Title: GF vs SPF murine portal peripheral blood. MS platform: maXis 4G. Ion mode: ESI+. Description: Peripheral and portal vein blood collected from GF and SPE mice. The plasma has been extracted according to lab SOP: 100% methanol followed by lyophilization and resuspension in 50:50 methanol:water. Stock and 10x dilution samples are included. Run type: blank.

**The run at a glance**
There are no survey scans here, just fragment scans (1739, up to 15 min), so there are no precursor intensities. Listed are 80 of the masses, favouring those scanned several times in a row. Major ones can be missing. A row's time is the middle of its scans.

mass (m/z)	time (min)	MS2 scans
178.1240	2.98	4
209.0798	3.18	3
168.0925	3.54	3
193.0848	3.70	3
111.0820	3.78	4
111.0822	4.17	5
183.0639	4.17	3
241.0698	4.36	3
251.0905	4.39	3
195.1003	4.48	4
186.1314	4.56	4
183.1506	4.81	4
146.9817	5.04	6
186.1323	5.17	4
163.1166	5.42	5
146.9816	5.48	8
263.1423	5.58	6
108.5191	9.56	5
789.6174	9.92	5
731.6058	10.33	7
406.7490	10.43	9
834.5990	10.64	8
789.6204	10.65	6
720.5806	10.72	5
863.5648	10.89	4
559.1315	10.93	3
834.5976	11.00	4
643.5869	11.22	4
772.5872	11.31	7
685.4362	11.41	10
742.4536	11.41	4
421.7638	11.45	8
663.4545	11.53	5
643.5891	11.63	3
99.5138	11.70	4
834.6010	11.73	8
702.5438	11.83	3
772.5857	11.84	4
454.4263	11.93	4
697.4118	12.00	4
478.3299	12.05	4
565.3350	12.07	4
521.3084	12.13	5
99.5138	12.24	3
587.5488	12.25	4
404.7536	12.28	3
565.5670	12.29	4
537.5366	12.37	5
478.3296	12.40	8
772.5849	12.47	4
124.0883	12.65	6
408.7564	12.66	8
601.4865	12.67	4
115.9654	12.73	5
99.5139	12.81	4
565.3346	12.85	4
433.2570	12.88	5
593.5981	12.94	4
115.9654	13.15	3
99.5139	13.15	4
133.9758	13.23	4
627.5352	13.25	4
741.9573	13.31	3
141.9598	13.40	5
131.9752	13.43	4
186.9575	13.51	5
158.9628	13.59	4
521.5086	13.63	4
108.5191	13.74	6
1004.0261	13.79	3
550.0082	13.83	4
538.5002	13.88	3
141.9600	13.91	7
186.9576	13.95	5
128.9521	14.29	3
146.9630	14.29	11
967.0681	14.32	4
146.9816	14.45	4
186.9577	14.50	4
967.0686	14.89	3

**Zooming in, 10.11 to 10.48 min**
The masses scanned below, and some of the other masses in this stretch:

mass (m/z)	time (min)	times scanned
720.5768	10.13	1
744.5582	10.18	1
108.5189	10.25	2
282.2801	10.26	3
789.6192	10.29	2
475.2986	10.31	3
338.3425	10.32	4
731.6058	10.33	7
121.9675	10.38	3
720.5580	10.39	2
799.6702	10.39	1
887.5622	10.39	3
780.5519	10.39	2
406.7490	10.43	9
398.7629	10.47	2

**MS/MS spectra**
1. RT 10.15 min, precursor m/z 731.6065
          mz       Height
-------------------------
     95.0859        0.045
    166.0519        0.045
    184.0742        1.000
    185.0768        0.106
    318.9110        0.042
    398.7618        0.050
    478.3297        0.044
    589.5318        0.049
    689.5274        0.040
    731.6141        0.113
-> Composition C41H84N2O6P+; not identified further. Estimated probability 1.00. Class: Sphingolipids.
Peak formulas, by exact mass:
731.6141 precursor
478.3297 C24H49NO6P+
184.0742 C5H15NO4P+
95.0859 C7H11+

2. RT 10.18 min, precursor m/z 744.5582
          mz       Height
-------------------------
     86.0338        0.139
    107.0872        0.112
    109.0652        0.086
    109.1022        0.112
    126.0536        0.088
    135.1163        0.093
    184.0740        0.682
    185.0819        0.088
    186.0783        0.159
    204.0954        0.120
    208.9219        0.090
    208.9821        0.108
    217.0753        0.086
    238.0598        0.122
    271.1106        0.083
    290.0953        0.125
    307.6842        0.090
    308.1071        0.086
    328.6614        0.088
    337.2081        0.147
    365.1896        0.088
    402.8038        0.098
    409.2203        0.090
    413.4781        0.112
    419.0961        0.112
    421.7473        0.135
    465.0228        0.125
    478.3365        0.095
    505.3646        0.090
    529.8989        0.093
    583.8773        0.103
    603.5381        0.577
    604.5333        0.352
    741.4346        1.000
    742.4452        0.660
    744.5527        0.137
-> Formula only (level 4): ion C41H79NO8P+; adduct uncertain.
Peak formulas, by exact mass:
744.5527 precursor
604.5333 C38H70NO4+ (loss of C3H9O4P)
603.5381 C39H71O4+ (loss of C2H8NO4P)
365.1896 C20H30O4P+
290.0953 C15H17NO3P+
271.1106 C13H20O4P+
185.0819 C9H13O4+
184.0740 C5H15NO4P+
109.1022 C8H13+
109.0652 C7H9O+

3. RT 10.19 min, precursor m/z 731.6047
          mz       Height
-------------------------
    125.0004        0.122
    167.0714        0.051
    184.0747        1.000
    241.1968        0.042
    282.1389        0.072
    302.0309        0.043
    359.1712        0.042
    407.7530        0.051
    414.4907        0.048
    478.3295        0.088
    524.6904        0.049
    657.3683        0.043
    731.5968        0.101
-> Fragments are those of a sphingomyelin. Mass fits SM 36:1;O2, C41H83N2O6P, as [M+H]+.
Peak formulas, by exact mass:
478.3295 C24H49NO6P+
241.1968 C18H25+
184.0747 C5H15NO4P+
167.0714 C9H11O3+
125.0004 C2H6O4P+

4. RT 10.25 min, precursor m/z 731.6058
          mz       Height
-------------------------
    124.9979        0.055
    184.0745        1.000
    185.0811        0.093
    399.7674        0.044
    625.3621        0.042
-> Level 3: SM 36:1;O2 | C41H83N2O6P | [M+H]+. Only the total of carbons and double bonds is known.
Peak formulas, by exact mass:
184.0745 C5H15NO4P+

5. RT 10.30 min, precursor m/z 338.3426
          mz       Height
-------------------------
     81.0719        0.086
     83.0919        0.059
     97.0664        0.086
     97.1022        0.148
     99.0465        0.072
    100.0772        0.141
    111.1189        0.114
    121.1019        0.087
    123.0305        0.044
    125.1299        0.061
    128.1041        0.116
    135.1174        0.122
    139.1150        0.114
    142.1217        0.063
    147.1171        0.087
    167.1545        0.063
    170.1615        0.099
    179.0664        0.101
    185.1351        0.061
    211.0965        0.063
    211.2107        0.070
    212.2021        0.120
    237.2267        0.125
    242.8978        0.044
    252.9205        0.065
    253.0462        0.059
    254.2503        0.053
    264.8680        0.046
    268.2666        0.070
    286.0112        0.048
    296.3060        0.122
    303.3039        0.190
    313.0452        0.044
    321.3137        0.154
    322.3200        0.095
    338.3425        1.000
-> Ion formula probably C22H44NO+.

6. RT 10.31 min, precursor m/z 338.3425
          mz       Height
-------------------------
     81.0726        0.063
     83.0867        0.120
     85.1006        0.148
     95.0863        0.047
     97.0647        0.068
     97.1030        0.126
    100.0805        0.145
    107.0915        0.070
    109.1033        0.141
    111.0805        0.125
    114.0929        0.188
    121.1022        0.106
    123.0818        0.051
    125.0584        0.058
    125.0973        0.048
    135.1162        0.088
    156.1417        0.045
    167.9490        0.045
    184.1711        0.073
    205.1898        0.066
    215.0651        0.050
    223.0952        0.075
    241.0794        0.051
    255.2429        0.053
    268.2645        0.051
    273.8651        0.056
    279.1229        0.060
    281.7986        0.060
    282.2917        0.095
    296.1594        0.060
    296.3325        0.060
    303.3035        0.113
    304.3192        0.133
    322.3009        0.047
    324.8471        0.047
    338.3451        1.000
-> Tentatively the lipid FA 22:1 amide (C22H43NO, [M+H]+).

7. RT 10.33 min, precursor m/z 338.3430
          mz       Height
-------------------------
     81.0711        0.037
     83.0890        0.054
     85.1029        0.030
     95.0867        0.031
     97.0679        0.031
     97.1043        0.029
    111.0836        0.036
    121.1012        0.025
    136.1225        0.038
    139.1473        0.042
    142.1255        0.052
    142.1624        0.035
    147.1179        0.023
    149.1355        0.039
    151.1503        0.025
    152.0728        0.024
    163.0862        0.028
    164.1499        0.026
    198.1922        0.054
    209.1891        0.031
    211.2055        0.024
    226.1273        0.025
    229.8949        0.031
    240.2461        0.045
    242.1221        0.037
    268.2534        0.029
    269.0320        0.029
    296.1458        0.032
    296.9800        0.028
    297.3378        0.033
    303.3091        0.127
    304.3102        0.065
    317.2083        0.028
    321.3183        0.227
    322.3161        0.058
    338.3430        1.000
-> Ion formula probably C22H44NO+.

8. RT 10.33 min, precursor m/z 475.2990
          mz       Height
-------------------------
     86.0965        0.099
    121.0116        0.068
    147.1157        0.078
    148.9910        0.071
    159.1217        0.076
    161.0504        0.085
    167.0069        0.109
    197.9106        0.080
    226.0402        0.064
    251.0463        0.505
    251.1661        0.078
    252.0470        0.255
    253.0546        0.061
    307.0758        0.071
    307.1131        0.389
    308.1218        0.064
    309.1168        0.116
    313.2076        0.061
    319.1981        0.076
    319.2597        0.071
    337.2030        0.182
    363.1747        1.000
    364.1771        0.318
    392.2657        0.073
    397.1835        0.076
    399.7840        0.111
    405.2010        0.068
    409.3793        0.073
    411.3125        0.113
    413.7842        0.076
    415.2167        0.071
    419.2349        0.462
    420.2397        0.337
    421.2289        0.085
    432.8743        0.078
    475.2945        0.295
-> Ion formula probably C28H44O4P+. This scan alone may not settle the call.

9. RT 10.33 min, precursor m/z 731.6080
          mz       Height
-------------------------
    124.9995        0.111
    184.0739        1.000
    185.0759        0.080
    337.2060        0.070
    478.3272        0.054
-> Fragments are those of a sphingomyelin. Mass fits SM 36:1;O2, C41H83N2O6P, as [M+H]+.
Peak formulas, by exact mass:
184.0739 C5H15NO4P+
124.9995 C4HN2O3+

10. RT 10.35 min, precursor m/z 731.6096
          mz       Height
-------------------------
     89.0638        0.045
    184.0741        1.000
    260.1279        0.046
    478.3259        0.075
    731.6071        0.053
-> [M+H]+ of SM 36:1;O2, C41H83N2O6P (rule-based lipid annotation). Sum composition; the individual chains are not resolved.
Peak formulas, by exact mass:
731.6071 precursor
260.1279 C8H23NO6P+
184.0741 C5H15NO4P+

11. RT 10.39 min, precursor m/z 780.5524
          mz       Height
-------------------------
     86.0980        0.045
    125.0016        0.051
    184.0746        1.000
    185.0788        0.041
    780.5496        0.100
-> Ion C44H79NO8P+, likely [M+H]+ of C44H78NO8P; structure open. Estimated probability 0.99. Class: Glycerophospholipids.
Peak formulas, by exact mass:
780.5496 precursor
184.0746 C5H15NO4P+
125.0016 C2H6O4P+
86.0980 C5H12N+

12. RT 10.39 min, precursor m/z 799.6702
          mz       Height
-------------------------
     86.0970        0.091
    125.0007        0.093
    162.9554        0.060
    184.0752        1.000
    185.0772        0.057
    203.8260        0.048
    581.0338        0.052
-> Lipid: SM 41:2;O2 (C46H91N2O6P, [M+H]+). Sum composition; the individual chains are not resolved.
Peak formulas, by exact mass:
184.0752 C5H15NO4P+
162.9554 C2N2O5P+
125.0007 C2H6O4P+
86.0970 C5H12N+

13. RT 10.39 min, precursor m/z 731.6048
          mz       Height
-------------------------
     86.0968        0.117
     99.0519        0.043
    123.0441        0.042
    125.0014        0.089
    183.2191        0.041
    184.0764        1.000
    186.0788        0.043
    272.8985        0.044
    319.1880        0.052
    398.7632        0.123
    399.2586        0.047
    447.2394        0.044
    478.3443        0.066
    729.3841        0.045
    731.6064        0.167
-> Composition C41H84N2O6P+; not identified further. Estimated probability 0.99. Class: Sphingolipids.
Peak formulas, by exact mass:
731.6064 precursor
184.0764 C12H10NO+
125.0014 C2H6O4P+
123.0441 C7H7O2+
86.0968 C5H12N+

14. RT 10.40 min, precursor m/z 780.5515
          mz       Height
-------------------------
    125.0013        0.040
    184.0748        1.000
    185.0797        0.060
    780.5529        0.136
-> Ion C44H79NO8P+, likely [M+H]+ of C44H78NO8P; structure open. Estimated probability 0.98. Class: Glycerophospholipids.
Peak formulas, by exact mass:
780.5529 precursor
184.0748 C5H15NO4P+
125.0013 C2H6O4P+

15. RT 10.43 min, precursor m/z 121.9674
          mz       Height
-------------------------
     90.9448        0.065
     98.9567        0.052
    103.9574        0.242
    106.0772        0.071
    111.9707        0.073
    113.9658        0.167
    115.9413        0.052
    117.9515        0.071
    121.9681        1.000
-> Likely inorganic or metal-containing ion. This scan alone may not settle the call. Estimated probability 0.76.

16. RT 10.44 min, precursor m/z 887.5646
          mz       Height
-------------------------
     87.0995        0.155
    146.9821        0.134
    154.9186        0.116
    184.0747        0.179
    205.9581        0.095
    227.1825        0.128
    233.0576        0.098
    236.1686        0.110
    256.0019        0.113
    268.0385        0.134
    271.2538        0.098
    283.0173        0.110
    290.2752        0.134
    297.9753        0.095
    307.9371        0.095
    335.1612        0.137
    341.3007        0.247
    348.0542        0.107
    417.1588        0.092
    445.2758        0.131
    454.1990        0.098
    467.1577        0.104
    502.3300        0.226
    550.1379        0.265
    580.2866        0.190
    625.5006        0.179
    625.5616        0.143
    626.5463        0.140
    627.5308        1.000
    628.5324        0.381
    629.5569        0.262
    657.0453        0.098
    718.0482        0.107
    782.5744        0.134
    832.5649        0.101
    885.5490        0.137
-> Tentatively the lipid PI 38:4 (C47H83O13P, [M+H]+). Estimated probability 0.66.
Peak formulas, by exact mass:
629.5569 C41H73O4+
625.5616 C42H73O3+
417.1588 C22H25O8+
283.0173 C15H8O4P+
268.0385 C15H8O5+•
233.0576 C9H14O5P+

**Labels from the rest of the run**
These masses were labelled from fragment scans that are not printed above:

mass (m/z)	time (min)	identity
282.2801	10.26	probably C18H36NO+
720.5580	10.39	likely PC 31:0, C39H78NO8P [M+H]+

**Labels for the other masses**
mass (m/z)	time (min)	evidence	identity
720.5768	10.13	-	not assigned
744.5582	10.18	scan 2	C41H79NO8P+
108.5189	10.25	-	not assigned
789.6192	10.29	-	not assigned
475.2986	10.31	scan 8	tentatively C28H44O4P+
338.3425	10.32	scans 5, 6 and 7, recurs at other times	tentatively FA 22:1 amide, C22H43NO [M+H]+, usually a lab contaminant (perhaps background, or a peak's tail)
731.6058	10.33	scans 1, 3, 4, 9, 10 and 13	SM 36:1;O2, C41H83N2O6P [M+H]+
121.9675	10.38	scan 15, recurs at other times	probably an inorganic or metal-containing ion (perhaps background, or a peak's tail)
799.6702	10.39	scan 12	SM 41:2;O2, C46H91N2O6P [M+H]+
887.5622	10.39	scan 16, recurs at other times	tentatively PI 38:4, C47H83O13P [M+H]+ (perhaps background, or a peak's tail)
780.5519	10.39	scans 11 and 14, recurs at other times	probably C44H78NO8P [M+H]+ (perhaps background, or a peak's tail)
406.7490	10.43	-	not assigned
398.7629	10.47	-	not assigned